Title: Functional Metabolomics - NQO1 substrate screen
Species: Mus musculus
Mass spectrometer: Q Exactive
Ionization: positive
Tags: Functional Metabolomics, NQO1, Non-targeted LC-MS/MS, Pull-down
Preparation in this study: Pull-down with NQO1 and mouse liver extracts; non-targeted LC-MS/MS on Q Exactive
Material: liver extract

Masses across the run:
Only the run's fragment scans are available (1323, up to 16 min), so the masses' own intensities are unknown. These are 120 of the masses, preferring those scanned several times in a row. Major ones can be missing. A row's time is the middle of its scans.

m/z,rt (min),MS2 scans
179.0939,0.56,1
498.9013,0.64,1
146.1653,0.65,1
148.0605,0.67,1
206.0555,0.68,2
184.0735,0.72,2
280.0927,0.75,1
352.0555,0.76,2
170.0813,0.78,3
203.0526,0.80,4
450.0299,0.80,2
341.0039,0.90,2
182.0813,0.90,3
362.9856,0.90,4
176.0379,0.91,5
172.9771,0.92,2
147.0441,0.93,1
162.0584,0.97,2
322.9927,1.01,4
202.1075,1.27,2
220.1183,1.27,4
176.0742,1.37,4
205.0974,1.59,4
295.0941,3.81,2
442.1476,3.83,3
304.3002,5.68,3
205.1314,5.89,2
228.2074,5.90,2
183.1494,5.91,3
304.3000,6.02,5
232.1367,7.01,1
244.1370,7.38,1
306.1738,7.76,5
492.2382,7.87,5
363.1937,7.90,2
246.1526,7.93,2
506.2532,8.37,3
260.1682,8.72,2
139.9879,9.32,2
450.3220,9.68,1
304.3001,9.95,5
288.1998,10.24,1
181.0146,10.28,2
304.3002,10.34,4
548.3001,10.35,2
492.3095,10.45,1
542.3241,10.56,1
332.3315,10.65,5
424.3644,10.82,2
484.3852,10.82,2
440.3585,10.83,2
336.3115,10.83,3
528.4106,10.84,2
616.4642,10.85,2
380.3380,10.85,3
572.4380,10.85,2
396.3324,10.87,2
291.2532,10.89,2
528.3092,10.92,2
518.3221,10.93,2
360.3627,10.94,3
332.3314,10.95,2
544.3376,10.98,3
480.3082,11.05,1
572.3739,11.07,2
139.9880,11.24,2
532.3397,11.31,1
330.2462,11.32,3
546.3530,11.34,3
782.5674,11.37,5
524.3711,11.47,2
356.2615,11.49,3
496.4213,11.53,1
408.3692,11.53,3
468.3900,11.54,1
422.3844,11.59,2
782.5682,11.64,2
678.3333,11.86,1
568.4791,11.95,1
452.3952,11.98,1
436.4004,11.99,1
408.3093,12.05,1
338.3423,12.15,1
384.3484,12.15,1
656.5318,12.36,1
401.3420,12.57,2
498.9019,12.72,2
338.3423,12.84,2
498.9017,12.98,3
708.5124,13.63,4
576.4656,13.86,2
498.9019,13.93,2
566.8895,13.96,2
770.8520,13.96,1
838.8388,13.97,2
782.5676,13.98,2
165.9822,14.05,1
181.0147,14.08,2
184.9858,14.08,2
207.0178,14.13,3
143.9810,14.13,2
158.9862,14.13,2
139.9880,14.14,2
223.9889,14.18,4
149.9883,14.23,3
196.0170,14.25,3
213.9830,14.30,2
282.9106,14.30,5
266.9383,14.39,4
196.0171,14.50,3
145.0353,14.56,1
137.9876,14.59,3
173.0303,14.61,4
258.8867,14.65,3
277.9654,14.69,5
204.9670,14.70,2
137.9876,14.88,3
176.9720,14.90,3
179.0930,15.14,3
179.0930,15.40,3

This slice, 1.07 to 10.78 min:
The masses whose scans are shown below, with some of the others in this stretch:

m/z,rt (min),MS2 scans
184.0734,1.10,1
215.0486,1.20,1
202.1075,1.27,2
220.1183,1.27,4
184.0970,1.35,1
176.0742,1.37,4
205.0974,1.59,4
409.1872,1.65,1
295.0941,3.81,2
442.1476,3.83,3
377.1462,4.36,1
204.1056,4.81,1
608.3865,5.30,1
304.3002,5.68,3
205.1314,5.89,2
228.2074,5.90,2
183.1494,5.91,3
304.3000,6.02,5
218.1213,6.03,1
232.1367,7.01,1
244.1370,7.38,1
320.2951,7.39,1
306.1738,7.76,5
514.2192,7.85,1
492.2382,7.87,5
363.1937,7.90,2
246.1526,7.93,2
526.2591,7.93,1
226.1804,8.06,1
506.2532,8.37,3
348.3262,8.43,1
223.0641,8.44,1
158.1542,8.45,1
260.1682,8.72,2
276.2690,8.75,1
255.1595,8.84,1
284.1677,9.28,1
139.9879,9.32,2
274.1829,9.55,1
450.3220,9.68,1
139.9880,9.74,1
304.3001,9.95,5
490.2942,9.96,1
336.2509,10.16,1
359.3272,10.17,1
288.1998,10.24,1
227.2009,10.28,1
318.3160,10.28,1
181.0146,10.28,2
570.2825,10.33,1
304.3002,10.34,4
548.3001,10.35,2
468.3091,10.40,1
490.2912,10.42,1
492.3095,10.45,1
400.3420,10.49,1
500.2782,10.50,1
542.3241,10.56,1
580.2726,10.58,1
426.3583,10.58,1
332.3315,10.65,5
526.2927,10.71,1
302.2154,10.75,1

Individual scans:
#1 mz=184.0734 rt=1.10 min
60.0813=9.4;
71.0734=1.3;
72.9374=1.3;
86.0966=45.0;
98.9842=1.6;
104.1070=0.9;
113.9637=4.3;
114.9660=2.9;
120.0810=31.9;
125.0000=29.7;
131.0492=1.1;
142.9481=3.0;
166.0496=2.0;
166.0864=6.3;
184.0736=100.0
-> Ion formula C5H15NO4P+; adduct and structure open. Class: Organonitrogen compounds.
Fragment ions:
  m/z 60.0813 C3H10N+ (loss of C2H5O4P)
  m/z 86.0966 C5H12N+ (loss of H3PO4)
  m/z 125.0000 C2H6O4P+ (loss of C3H9N)
  m/z 184.0736 C5H15NO4P+ (precursor)

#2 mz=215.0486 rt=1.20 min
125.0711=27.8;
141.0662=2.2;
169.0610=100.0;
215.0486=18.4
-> Ion formula probably C8H11N2O3S+.
Fragment ions:
  m/z 125.0711 C6H9N2O+ (loss of C2H2O2S)
  m/z 169.0610 C7H9N2O3+ (loss of CH2S)
  m/z 215.0486 C8H11N2O3S+ (precursor)

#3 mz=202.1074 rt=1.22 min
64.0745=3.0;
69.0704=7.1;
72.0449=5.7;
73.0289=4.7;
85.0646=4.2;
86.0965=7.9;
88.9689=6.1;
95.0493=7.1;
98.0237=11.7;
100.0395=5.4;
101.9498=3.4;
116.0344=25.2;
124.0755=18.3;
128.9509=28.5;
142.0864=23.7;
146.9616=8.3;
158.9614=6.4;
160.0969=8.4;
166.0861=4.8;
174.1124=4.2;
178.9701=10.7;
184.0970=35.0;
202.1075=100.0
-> [M+H-H2O]+ of C9H17NO5; best candidate, uncertain: pantothenic acid, CC(C)(CO)C(O)C(=O)NCCC(=O)O.
Chance of each structure for C9H17NO5 [M+H-H2O]+:
  0.65 pantothenic acid, CC(C)(CO)C(O)C(=O)NCCC(=O)O
  0.35 not listed
Fragment ions:
  m/z 69.0704 C5H9+ (loss of C4H7NO4)
  m/z 72.0449 C3H6NO+ (loss of C6H10O3)
  m/z 73.0289 C3H5O2+ (loss of C6H11NO2)
  m/z 85.0646 C5H9O+ (loss of C4H7NO3)
  m/z 86.0965 C5H12N+ (loss of C4H4O4)
  m/z 95.0493 C6H7O+ (loss of C3H9NO3)
  m/z 98.0237 C4H4NO2+ (loss of C5H12O2)
  m/z 100.0395 C4H6NO2+ (loss of C5H10O2)
  m/z 116.0344 C4H6NO3+ (loss of C5H10O)
  m/z 124.0755 C7H10NO+ (loss of C2H6O3)
  m/z 142.0864 C7H12NO2+ (loss of C2H4O2)
  m/z 160.0969 C7H14NO3+ (loss of C2H2O)
  m/z 166.0861 C9H12NO2+ (loss of 2 H2O)
  m/z 174.1124 C8H16NO3+ (loss of CO)
  m/z 184.0970 C9H14NO3+ (loss of H2O)
  m/z 202.1075 C9H16NO4+ (precursor)

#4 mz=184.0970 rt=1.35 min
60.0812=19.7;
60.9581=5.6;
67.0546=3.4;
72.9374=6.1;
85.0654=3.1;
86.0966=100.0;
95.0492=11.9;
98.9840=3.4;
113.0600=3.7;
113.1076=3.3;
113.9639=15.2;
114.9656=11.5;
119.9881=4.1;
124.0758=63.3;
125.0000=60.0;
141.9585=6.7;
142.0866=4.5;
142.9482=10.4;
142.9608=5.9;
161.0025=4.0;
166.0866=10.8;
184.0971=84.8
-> Elutes with scan 3, and the two masses fit one molecule, C9H17NO5, as [M+H-H2O]+ there and [M+H-2H2O]+ here. That would make the ion C9H14NO3+.
Fragment ions:
  m/z 60.0812 C3H10N+ (loss of C6H4O3)
  m/z 86.0966 C5H12N+ (loss of C4H2O3)
  m/z 95.0492 C6H7O+ (loss of C3H7NO2)
  m/z 124.0758 C7H10NO+ (loss of C2H4O2)
  m/z 142.0866 C7H12NO2+ (loss of C2H2O)
  m/z 166.0866 C9H12NO2+ (loss of H2O)
  m/z 184.0971 C9H14NO3+ (precursor)

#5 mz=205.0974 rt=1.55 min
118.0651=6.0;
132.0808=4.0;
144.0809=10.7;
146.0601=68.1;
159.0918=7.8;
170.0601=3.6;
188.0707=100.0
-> Neutral formula C11H12N2O2 ([M+H]+); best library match Tryptophan, SMILES NC(Cc1c[nH]c2ccccc12)C(=O)O. Could also be O=C(O)CNCc1c[nH]c2ccccc12. Belongs to Organoheterocyclic compounds > Indoles and derivatives.
Fragment ions:
  m/z 118.0651 C8H8N+ (loss of C3H5NO2)
  m/z 132.0808 C9H10N+ (loss of C2H3NO2)
  m/z 144.0809 C10H10N+ (loss of CH3NO2)
  m/z 146.0601 C9H8NO+ (loss of C2H5NO)
  m/z 159.0918 C10H11N2+ (loss of CH2O2)
  m/z 170.0601 C11H8NO+ (loss of H2O + NH3)
  m/z 188.0707 C11H10NO2+ (loss of NH3)

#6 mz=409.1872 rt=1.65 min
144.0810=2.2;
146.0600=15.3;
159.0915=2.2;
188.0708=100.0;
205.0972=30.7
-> Appears at about the same time as scan 5, and the two masses fit one molecule, C11H12N2O2, as [M+H]+ there and [2M+H]+ here. The ion is then C22H25N4O4+.
Fragment ions:
  m/z 146.0600 C9H8NO+
  m/z 188.0708 C11H10NO2+
  m/z 205.0972 C11H13N2O2+

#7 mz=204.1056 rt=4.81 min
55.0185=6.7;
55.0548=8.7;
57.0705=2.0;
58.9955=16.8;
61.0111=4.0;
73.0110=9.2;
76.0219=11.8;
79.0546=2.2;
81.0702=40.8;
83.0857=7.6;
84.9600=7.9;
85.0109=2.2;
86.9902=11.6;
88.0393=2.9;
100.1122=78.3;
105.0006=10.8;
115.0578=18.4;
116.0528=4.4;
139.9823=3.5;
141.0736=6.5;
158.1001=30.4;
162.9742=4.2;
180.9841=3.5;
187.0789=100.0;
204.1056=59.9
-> C9H18NO2S+; most likely C9H17NO2S as [M+H]+. No structure assigned. Class: Carboxylic acids and derivatives.
Chance of each structure for C9H17NO2S [M+H]+:
  0.27 2-pentyl-1,3-thiazolidine-4-carboxylic acid, CCCCCC1NC(C(=O)O)CS1
  0.12 2-pentan-2-yl-1,3-thiazolidine-4-carboxylic acid, CCCC(C)C1NC(C(=O)O)CS1
  0.04 CC(C)CCC1NC(C(=O)O)CS1 (in silico)
  0.03 CCC(C)CC1NC(C(=O)O)CS1 (in silico)
  0.54 not listed
Fragment ions:
  m/z 55.0185 C3H3O+ (loss of C6H15NOS)
  m/z 55.0548 C4H7+ (loss of C5H11NO2S)
  m/z 58.9955 C2H3S+ (loss of C7H15NO2)
  m/z 73.0110 C3H5S+ (loss of C6H13NO2)
  m/z 76.0219 C2H6NS+ (loss of C7H12O2)
  m/z 81.0702 C6H9+ (loss of C3H9NO2S)
  m/z 83.0857 C6H11+ (loss of C3H7NO2S)
  m/z 86.9902 C3H3OS+ (loss of C6H15NO)
  m/z 100.1122 C6H14N+ (loss of C3H4O2S)
  m/z 105.0006 C3H5O2S+ (loss of C6H13N)
  m/z 115.0578 C6H11S+ (loss of C3H7NO2)
  m/z 116.0528 C5H10NS+ (loss of C4H8O2)
  m/z 141.0736 C8H13S+ (loss of CH5NO2)
  m/z 158.1001 C8H16NS+ (loss of CH2O2)
  m/z 187.0789 C9H15O2S+ (loss of NH3)
  m/z 204.1056 C9H18NO2S+ (precursor)

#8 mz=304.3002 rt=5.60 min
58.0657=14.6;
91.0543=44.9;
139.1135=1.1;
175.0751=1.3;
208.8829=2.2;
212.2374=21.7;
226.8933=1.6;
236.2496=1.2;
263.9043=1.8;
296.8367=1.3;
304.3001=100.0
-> Ion formula C21H38N+; adduct and structure open.
Fragment ions:
  m/z 58.0657 C3H8N+
  m/z 91.0543 C7H7+
  m/z 212.2374 C14H30N+ (loss of C7H8)
  m/z 304.3001 C21H38N+ (precursor)

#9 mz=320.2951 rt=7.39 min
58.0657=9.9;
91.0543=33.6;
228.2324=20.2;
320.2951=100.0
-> C21H38NO+; most likely C21H38NO as [M]+. No structure assigned.
Chance of each structure for C21H38NO [M]+:
  0.48 benzyl-(12-hydroxydodecyl)-dimethylazanium, C[N+](C)(CCCCCCCCCCCCO)Cc1ccccc1
  0.12 benzyl-(2-hydroxydodecyl)-dimethylazanium, CCCCCCCCCCC(O)C[N+](C)(C)Cc1ccccc1
  0.10 benzyl-(11-hydroxydodecyl)-dimethylazanium, CC(O)CCCCCCCCCC[N+](C)(C)Cc1ccccc1
  0.30 not listed
Fragment ions:
  m/z 58.0657 C3H8N+
  m/z 91.0543 C7H7+
  m/z 228.2324 C14H30NO+ (loss of C7H8)
  m/z 320.2951 C21H38NO+ (precursor)

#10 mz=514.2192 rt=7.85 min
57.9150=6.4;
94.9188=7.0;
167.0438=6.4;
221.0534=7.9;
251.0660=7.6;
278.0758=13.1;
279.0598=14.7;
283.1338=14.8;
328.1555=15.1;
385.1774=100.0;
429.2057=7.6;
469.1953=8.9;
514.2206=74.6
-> C21H37N3NaO8S+; most likely C21H37N3O8S as [M+Na]+. No structure assigned.
Fragment ions:
  m/z 167.0438 C5H8N2NaO3+
  m/z 221.0534 C8H10N2NaO4+
  m/z 251.0660 C11H11N2O5+
  m/z 385.1774 C16H30N2NaO5S+ (loss of C5H7NO3)
  m/z 429.2057 C20H33N2O6S+ (loss of CH4NNaO2)
  m/z 514.2206 C21H37N3NaO8S+ (precursor)

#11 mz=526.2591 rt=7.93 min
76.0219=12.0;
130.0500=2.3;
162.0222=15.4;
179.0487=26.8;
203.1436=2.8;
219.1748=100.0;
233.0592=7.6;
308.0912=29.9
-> C25H40N3O7S+; most likely C25H39N3O7S as [M+H]+. No structure assigned. Class: Carboxylic acids and derivatives.
Fragment ions:
  m/z 76.0219 C2H6NS+
  m/z 162.0222 C5H8NO3S+
  m/z 219.1748 C15H23O+
  m/z 308.0912 C10H18N3O6S+

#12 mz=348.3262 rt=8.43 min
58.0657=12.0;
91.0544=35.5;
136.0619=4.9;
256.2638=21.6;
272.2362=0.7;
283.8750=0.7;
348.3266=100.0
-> Ion formula C23H42NO+; adduct and structure open. Class: Benzene and substituted derivatives.
Fragment ions:
  m/z 58.0657 C3H8N+
  m/z 91.0544 C7H7+
  m/z 256.2638 C16H34NO+ (loss of C7H8)
  m/z 348.3266 C23H42NO+ (precursor)

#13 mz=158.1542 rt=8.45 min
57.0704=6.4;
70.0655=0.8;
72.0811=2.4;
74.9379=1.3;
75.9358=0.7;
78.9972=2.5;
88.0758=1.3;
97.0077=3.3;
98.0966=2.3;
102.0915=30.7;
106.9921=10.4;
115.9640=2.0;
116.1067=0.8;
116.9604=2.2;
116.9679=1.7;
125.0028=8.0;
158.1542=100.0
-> Ion formula C9H20NO+; adduct and structure open.
Fragment ions:
  m/z 57.0704 C4H9+ (loss of C5H11NO)
  m/z 72.0811 C4H10N+ (loss of C5H10O)
  m/z 88.0758 C4H10NO+ (loss of C5H10)
  m/z 98.0966 C6H12N+ (loss of C3H8O)
  m/z 102.0915 C5H12NO+ (loss of C4H8)
  m/z 158.1542 C9H20NO+ (precursor)

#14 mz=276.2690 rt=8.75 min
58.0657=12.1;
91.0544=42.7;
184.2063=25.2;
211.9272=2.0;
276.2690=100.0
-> Ion formula C19H34N+; adduct and structure open. Class: Benzene and substituted derivatives.
Fragment ions:
  m/z 58.0657 C3H8N+
  m/z 91.0544 C7H7+ (loss of C12H27N)
  m/z 184.2063 C12H26N+ (loss of C7H8)
  m/z 276.2690 C19H34N+ (precursor)

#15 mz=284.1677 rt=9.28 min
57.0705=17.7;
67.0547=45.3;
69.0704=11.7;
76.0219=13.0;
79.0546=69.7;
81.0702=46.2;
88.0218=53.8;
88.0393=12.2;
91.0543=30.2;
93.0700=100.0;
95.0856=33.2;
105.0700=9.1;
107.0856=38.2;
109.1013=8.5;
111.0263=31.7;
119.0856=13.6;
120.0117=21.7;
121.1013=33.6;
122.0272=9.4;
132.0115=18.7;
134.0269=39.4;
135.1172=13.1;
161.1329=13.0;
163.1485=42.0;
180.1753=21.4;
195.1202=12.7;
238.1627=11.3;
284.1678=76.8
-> Ion formula C15H26NO2S+; adduct and structure open.
Fragment ions:
  m/z 57.0705 C4H9+
  m/z 67.0547 C5H7+
  m/z 69.0704 C5H9+
  m/z 76.0219 C2H6NS+
  m/z 79.0546 C6H7+
  m/z 81.0702 C6H9+
  m/z 88.0218 C3H6NS+ (loss of C12H20O2)
  m/z 88.0393 C3H6NO2+ (loss of C12H20S)
  m/z 91.0543 C7H7+ (loss of C8H19NO2S)
  m/z 93.0700 C7H9+ (loss of C8H17NO2S)
  m/z 95.0856 C7H11+ (loss of C8H15NO2S)
  m/z 105.0700 C8H9+ (loss of C7H17NO2S)
  m/z 107.0856 C8H11+ (loss of C7H15NO2S)
  m/z 109.1013 C8H13+ (loss of C7H13NO2S)
  m/z 111.0263 C6H7S+ (loss of C9H19NO2)
  m/z 119.0856 C9H11+ (loss of C6H15NO2S)
  m/z 120.0117 C3H6NO2S+ (loss of C12H20)
  m/z 121.1013 C9H13+ (loss of C6H13NO2S)
  m/z 122.0272 C3H8NO2S+ (loss of C12H18)
  m/z 132.0115 C4H6NO2S+ (loss of C11H20)
  m/z 134.0269 C4H8NO2S+ (loss of C11H18)
  m/z 135.1172 C10H15+ (loss of C5H11NO2S)
  m/z 161.1329 C12H17+ (loss of C3H9NO2S)
  m/z 163.1485 C12H19+ (loss of C3H7NO2S)
  m/z 180.1753 C12H22N+ (loss of C3H4O2S)
  m/z 195.1202 C12H19S+ (loss of C3H7NO2)
  m/z 238.1627 C14H24NS+ (loss of CH2O2)
  m/z 284.1678 C15H26NO2S+ (precursor)

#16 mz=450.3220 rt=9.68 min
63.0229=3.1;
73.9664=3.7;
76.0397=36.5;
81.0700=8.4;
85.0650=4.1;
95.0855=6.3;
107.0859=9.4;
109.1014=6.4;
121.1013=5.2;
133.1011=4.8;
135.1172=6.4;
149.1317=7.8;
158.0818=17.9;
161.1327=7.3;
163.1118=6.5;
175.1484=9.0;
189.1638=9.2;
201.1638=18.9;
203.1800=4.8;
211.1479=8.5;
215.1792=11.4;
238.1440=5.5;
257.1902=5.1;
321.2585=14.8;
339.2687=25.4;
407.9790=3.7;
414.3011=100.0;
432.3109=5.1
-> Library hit: Glycoursodeoxycholic acid; C26H43NO5; [M+H]+; CC(CCC(=O)NCC(=O)O)C1CCC2C3C(O)CC4CC(O)CCC4(C)C3CCC12C.
Fragment ions:
  m/z 76.0397 C2H6NO2+
  m/z 81.0700 C6H9+
  m/z 85.0650 C5H9O+
  m/z 95.0855 C7H11+
  m/z 107.0859 C8H11+
  m/z 109.1014 C8H13+
  m/z 121.1013 C9H13+
  m/z 133.1011 C10H13+
  m/z 135.1172 C10H15+
  m/z 149.1317 C11H17+
  m/z 158.0818 C7H12NO3+
  m/z 161.1327 C12H17+
  m/z 163.1118 C11H15O+
  m/z 175.1484 C13H19+
  m/z 189.1638 C14H21+
  m/z 201.1638 C15H21+
  m/z 203.1800 C15H23+
  m/z 211.1479 C16H19+
  m/z 215.1792 C16H23+
  m/z 238.1440 C13H20NO3+
  m/z 257.1902 C18H25O+ (loss of C8H19NO4)
  m/z 321.2585 C24H33+
  m/z 339.2687 C24H35O+
  m/z 414.3011 C26H40NO3+ (loss of 2 H2O)
  m/z 432.3109 C26H42NO4+ (loss of H2O)

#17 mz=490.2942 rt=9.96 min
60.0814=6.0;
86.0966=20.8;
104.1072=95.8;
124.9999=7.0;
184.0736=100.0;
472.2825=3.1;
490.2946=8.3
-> Level 3: LPC 16:3 | C24H44NO7P | [M+H]+.
Fragment ions:
  m/z 60.0814 C3H10N+
  m/z 86.0966 C5H12N+
  m/z 104.1072 C5H14NO+
  m/z 124.9999 C2H6O4P+
  m/z 184.0736 C5H15NO4P+
  m/z 490.2946 C24H45NO7P+ (precursor)

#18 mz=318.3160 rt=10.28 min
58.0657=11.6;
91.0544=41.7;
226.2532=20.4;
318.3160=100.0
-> Ion formula C22H40N+; adduct and structure open. Class: Benzene and substituted derivatives.
Fragment ions:
  m/z 58.0657 C3H8N+
  m/z 91.0544 C7H7+
  m/z 226.2532 C15H32N+ (loss of C7H8)
  m/z 318.3160 C22H40N+ (precursor)

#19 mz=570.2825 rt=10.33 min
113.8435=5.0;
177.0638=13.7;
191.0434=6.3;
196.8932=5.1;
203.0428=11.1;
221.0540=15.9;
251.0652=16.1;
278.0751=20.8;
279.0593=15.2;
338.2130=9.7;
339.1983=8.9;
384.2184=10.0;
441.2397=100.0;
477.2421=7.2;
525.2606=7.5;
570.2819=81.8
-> C25H45N3NaO8S+; most likely C25H45N3O8S as [M+Na]+. No structure assigned. Class: Carboxylic acids and derivatives.
Chance of each structure for C25H45N3O8S [M+Na]+:
  0.08 CCCCCCCCCCCC(O)C(CC=O)SCC(NC(=O)CCC(N)C(=O)O)C(=O)NCC(=O)O
  0.05 CCCCCCCCCCCCOC(=O)CCSCC(NC(=O)CCC(N)C(=O)O)C(=O)NCC(=O)O (in silico)
  0.87 not listed
Fragment ions:
  m/z 177.0638 C7H10N2NaO2+
  m/z 191.0434 C7H8N2NaO3+
  m/z 203.0428 C8H8N2NaO3+
  m/z 221.0540 C8H10N2NaO4+
  m/z 338.2130 C17H33NNaO2S+
  m/z 441.2397 C20H38N2NaO5S+ (loss of C5H7NO3)
  m/z 477.2421 C25H37N2O5S+
  m/z 525.2606 C24H42N2NaO7S+ (loss of CH3NO)
  m/z 570.2819 C25H45N3NaO8S+ (precursor)

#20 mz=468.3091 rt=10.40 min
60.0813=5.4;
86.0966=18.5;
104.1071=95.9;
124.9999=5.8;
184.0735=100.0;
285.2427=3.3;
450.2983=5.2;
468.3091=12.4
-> Lipid: LPC 14:0 (C22H46NO7P, [M+H]+).
Fragment ions:
  m/z 60.0813 C3H10N+
  m/z 86.0966 C5H12N+
  m/z 104.1071 C5H14NO+
  m/z 124.9999 C2H6O4P+
  m/z 184.0735 C5H15NO4P+
  m/z 450.2983 C22H45NO6P+ (loss of H2O)
  m/z 468.3091 C22H47NO7P+ (precursor)

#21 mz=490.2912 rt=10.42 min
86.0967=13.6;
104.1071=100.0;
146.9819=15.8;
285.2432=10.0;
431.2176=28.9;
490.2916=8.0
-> Appears at about the same time as scan 20, and together they fit one molecule, C22H46NO7P, as [M+H]+ there and [M+Na]+ here. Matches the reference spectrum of LPC 14:0: C22H46NO7P, ion [M+Na]+. The spectrum gives chain length, not branching or attachment site.
Fragment ions:
  m/z 86.0967 C5H12N+
  m/z 104.1071 C5H14NO+
  m/z 146.9819 C2H5NaO4P+
  m/z 285.2432 C17H33O3+
  m/z 431.2176 C19H37NaO7P+ (loss of C3H9N)
  m/z 490.2916 C22H46NNaO7P+ (precursor)

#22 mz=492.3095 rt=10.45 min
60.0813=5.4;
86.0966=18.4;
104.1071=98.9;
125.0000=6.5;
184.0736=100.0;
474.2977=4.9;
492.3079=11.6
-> [M+H]+ of LPC 16:2, C24H46NO7P (rule-based lipid annotation).
Fragment ions:
  m/z 60.0813 C3H10N+
  m/z 86.0966 C5H12N+
  m/z 104.1071 C5H14NO+
  m/z 125.0000 C2H6O4P+
  m/z 184.0736 C5H15NO4P+
  m/z 474.2977 C24H45NO6P+ (loss of H2O)
  m/z 492.3079 C24H47NO7P+ (precursor)

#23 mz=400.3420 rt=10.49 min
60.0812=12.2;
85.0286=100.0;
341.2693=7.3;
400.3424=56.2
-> acylcarnitine; CAR 16:0; C23H45NO4; [M+H]+.
Fragment ions:
  m/z 60.0812 C3H10N+
  m/z 85.0286 C4H5O2+
  m/z 341.2693 C20H37O4+ (loss of C3H9N)
  m/z 400.3424 C23H46NO4+ (precursor)

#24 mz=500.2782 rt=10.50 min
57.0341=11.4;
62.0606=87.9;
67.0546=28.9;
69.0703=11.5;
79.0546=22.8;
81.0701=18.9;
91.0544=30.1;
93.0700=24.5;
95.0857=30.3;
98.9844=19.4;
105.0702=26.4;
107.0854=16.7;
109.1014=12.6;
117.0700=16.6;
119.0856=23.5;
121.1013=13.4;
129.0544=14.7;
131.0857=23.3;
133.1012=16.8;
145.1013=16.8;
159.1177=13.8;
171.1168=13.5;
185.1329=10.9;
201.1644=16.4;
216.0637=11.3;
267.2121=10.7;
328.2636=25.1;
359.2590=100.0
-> LPE 20:5, C25H42NO7P, [M+H]+; lysophosphatidylethanolamine by its class-specific fragments.
Fragment ions:
  m/z 57.0341 C3H5O+
  m/z 62.0606 C2H8NO+
  m/z 67.0546 C5H7+
  m/z 69.0703 C5H9+
  m/z 79.0546 C6H7+
  m/z 81.0701 C6H9+
  m/z 91.0544 C7H7+
  m/z 93.0700 C7H9+
  m/z 95.0857 C7H11+
  m/z 98.9844 H4O4P+
  m/z 105.0702 C8H9+
  m/z 107.0854 C8H11+
  m/z 109.1014 C8H13+
  m/z 117.0700 C9H9+
  m/z 119.0856 C9H11+
  m/z 121.1013 C9H13+
  m/z 129.0544 C6H9O3+
  m/z 131.0857 C10H11+
  m/z 133.1012 C10H13+
  m/z 145.1013 C11H13+
  m/z 159.1177 C12H15+
  m/z 171.1168 C13H15+
  m/z 185.1329 C14H17+
  m/z 201.1644 C15H21+
  m/z 216.0637 C5H15NO6P+
  m/z 328.2636 C22H34NO+ (loss of C3H9O6P)
  m/z 359.2590 C23H35O3+ (loss of C2H8NO4P)

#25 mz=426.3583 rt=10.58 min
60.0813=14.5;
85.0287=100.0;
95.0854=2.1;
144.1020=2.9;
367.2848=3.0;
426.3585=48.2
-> Ion formula C25H48NO4+; adduct and structure open. Class: Fatty Acyls.
Fragment ions:
  m/z 60.0813 C3H10N+
  m/z 85.0287 C4H5O2+
  m/z 426.3585 C25H48NO4+ (precursor)

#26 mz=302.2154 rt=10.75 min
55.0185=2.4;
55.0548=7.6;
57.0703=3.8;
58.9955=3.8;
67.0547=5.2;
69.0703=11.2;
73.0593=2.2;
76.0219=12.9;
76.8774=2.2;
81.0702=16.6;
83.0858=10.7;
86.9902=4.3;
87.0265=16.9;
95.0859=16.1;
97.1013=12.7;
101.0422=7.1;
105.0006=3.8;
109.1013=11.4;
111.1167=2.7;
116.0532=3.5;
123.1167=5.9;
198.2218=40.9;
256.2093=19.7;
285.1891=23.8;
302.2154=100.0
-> C16H32NO2S+; most likely C16H31NO2S as [M+H]+. No structure assigned.
Chance of each structure for C16H31NO2S [M+H]+:
  0.44 2-dodecyl-1,3-thiazolidine-4-carboxylic acid, CCCCCCCCCCCCC1NC(C(=O)O)CS1
  0.04 CCCCCCCCCCC(C)C1NC(C(=O)O)CS1 (in silico)
  0.52 not listed
Fragment ions:
  m/z 55.0185 C3H3O+
  m/z 55.0548 C4H7+
  m/z 57.0703 C4H9+
  m/z 58.9955 C2H3S+
  m/z 67.0547 C5H7+
  m/z 69.0703 C5H9+
  m/z 76.0219 C2H6NS+
  m/z 81.0702 C6H9+
  m/z 83.0858 C6H11+
  m/z 86.9902 C3H3OS+
  m/z 87.0265 C4H7S+
  m/z 95.0859 C7H11+
  m/z 97.1013 C7H13+
  m/z 101.0422 C5H9S+
  m/z 105.0006 C3H5O2S+ (loss of C13H27N)
  m/z 109.1013 C8H13+ (loss of C8H19NO2S)
  m/z 111.1167 C8H15+ (loss of C8H17NO2S)
  m/z 116.0532 C5H10NS+ (loss of C11H22O2)
  m/z 123.1167 C9H15+ (loss of C7H17NO2S)
  m/z 198.2218 C13H28N+ (loss of C3H4O2S)
  m/z 256.2093 C15H30NS+ (loss of CH2O2)
  m/z 285.1891 C16H29O2S+ (loss of NH3)
  m/z 302.2154 C16H32NO2S+ (precursor)

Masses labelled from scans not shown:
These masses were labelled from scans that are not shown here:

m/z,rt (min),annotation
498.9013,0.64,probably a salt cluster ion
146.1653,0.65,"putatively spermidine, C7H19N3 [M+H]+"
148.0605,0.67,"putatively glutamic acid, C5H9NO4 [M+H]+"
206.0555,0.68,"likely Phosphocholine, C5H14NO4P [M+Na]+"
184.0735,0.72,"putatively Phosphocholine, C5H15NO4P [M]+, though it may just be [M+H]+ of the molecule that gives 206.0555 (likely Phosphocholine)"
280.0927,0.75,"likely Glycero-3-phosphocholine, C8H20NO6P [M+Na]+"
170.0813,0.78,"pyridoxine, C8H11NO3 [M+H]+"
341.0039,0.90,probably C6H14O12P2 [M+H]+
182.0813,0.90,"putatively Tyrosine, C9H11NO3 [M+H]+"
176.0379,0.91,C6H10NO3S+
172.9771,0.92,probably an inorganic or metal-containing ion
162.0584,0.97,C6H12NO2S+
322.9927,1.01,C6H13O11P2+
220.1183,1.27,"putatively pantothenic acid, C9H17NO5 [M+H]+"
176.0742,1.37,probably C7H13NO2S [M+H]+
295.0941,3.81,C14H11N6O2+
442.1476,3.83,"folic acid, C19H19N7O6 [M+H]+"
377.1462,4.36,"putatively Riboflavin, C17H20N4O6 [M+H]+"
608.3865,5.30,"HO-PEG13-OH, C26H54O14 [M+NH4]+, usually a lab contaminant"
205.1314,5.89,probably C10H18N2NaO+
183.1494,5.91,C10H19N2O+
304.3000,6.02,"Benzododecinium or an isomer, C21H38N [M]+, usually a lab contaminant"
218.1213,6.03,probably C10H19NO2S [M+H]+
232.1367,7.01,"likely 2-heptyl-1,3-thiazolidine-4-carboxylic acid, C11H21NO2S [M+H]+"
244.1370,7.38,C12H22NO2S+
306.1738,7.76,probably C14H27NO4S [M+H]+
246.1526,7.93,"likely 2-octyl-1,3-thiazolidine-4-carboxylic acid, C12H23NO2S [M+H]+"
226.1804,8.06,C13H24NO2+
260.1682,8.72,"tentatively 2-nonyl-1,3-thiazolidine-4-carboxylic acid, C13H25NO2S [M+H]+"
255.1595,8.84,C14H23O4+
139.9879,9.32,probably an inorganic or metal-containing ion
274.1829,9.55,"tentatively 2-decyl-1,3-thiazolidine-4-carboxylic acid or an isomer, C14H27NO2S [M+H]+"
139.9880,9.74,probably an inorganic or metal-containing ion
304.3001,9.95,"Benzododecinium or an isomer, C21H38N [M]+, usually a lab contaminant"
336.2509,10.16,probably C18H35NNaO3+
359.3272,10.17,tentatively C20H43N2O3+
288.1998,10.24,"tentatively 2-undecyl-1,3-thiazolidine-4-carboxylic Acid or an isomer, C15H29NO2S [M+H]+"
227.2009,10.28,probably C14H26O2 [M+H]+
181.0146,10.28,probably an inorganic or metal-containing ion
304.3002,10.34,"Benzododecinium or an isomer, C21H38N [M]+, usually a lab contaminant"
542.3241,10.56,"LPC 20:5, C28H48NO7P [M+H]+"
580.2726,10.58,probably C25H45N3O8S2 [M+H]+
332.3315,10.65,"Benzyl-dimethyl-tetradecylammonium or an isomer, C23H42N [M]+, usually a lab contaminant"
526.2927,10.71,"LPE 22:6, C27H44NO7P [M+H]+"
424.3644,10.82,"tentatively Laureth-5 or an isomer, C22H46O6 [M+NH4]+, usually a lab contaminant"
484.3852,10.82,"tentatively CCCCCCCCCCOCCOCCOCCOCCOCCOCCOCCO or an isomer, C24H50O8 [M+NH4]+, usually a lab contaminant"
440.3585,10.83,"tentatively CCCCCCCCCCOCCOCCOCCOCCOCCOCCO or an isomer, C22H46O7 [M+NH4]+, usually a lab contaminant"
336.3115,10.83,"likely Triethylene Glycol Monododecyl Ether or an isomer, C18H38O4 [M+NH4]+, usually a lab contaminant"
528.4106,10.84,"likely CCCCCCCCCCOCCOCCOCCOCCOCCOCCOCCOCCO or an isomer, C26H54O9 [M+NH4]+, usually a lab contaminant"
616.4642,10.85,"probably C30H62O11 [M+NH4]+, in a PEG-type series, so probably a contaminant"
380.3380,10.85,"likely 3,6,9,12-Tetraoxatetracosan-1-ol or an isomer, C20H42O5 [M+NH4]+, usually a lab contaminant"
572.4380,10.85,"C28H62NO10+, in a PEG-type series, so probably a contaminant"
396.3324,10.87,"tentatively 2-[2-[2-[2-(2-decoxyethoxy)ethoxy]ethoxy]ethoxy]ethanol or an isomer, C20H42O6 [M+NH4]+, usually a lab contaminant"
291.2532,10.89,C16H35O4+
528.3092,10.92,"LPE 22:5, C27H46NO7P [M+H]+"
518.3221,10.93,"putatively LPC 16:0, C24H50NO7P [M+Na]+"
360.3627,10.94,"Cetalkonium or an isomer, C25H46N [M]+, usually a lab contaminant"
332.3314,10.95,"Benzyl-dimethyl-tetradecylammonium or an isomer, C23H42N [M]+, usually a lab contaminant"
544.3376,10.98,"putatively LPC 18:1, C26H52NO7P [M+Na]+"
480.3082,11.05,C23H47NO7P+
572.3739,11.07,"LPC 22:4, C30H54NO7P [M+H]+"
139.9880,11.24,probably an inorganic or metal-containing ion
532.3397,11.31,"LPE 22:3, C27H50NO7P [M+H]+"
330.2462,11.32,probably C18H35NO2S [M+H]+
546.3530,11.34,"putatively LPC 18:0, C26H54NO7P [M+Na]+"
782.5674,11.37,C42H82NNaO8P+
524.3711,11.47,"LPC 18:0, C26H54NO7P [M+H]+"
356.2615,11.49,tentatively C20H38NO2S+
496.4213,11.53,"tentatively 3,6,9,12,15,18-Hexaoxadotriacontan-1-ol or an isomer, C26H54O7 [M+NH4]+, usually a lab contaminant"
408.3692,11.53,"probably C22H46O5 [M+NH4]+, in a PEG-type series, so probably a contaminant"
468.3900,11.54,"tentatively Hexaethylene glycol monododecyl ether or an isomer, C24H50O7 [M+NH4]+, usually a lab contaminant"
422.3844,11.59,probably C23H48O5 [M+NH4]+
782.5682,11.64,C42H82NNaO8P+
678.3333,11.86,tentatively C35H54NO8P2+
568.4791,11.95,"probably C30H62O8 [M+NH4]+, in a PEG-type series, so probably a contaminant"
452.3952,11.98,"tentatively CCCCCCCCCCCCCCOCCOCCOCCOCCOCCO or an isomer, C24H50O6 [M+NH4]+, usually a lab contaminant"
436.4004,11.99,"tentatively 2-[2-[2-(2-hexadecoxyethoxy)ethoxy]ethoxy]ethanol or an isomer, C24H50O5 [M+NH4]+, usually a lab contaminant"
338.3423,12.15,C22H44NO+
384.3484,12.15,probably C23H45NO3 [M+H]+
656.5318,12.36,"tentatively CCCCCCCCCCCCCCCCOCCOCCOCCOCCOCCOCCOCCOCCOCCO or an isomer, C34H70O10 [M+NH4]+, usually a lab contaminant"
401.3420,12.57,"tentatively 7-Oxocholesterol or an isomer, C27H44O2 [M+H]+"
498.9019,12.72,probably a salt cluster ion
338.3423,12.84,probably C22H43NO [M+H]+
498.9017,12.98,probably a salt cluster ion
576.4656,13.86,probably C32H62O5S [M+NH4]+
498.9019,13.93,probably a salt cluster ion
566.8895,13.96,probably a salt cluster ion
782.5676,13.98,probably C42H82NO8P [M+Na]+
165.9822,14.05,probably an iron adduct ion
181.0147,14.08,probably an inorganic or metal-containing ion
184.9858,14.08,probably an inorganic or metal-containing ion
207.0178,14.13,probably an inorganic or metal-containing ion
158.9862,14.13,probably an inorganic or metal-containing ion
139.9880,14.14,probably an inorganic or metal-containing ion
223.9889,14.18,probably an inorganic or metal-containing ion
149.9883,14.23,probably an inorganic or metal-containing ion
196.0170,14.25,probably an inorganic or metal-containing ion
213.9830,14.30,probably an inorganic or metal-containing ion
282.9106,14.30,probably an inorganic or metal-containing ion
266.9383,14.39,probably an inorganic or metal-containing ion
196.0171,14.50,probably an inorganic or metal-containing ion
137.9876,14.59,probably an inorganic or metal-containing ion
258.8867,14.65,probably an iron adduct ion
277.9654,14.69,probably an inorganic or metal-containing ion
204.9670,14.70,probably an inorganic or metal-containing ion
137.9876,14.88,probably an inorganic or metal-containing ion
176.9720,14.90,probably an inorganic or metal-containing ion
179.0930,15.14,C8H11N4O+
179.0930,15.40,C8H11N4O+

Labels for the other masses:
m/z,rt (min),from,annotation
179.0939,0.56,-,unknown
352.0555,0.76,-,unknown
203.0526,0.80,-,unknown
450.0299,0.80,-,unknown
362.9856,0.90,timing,probably [M+Na]+ of the molecule that gives 341.0039 (C6H14O12P2)
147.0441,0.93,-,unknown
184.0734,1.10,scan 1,C5H15NO4P+
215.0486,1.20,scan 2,tentatively C8H11N2O3S+
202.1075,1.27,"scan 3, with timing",probably [M+H-H2O]+ of the molecule that gives 220.1183 (putatively pantothenic acid)
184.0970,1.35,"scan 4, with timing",probably [M+H-2H2O]+ of the molecule that gives 220.1183 (putatively pantothenic acid)
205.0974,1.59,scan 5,"putatively Tryptophan or an isomer, C11H12N2O2 [M+H]+"
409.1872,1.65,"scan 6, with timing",probably [2M+H]+ of the molecule that gives 205.0974 (putatively Tryptophan or an isomer)
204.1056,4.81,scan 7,probably C9H17NO2S [M+H]+
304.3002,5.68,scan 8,C21H38N+
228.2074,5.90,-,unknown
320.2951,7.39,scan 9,probably C21H38NO [M]+
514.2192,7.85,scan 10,probably C21H37N3O8S [M+Na]+
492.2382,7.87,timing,probably [M+H]+ of the molecule that gives 514.2192 (C21H37N3O8S)
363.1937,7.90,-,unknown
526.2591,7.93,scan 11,probably C25H39N3O7S [M+H]+
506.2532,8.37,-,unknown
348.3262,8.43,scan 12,C23H42NO+
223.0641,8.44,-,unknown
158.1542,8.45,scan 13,C9H20NO+
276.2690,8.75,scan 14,C19H34N+
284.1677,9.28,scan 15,C15H26NO2S+
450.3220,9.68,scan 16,"putatively Glycoursodeoxycholic acid, C26H43NO5 [M+H]+"
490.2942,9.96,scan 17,"LPC 16:3, C24H44NO7P [M+H]+"
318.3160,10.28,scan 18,C22H40N+
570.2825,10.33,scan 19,probably C25H45N3O8S [M+Na]+
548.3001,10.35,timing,probably [M+H]+ of the molecule that gives 570.2825 (C25H45N3O8S)
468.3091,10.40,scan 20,"LPC 14:0, C22H46NO7P [M+H]+"
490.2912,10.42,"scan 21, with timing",probably [M+Na]+ of the molecule that gives 468.3091 (LPC 14:0)
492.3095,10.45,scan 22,"LPC 16:2, C24H46NO7P [M+H]+"
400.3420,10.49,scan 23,"CAR 16:0, C23H45NO4 [M+H]+"
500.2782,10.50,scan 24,"LPE 20:5, C25H42NO7P [M+H]+"
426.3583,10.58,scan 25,C25H48NO4+
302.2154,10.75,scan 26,probably C16H31NO2S [M+H]+
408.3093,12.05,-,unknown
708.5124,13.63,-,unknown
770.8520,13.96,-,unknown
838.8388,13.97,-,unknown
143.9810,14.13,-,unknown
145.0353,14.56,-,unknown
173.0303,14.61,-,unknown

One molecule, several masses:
- At 0.90 min, 2 masses probably come from one molecule, C6H14O12P2: 341.0039 [M+H]+ and 362.9856 [M+Na]+.
- At 1.27 min, 3 masses probably come from one molecule, putatively pantothenic acid (C9H17NO5): 220.1183 [M+H]+, 202.1075 [M+H-H2O]+ and 184.0970 [M+H-2H2O]+.
- At 1.59 min, 2 masses probably come from one molecule, putatively Tryptophan or an isomer (C11H12N2O2): 205.0974 [M+H]+ and 409.1872 [2M+H]+.
- At 7.85 min, 2 masses probably come from one molecule, C21H37N3O8S: 514.2192 [M+Na]+ and 492.2382 [M+H]+.
- At 10.33 min, 2 masses probably come from one molecule, C25H45N3O8S: 570.2825 [M+Na]+ and 548.3001 [M+H]+.
- At 10.40 min, 2 masses probably come from one molecule, LPC 14:0 (C22H46NO7P): 468.3091 [M+H]+ and 490.2912 [M+Na]+.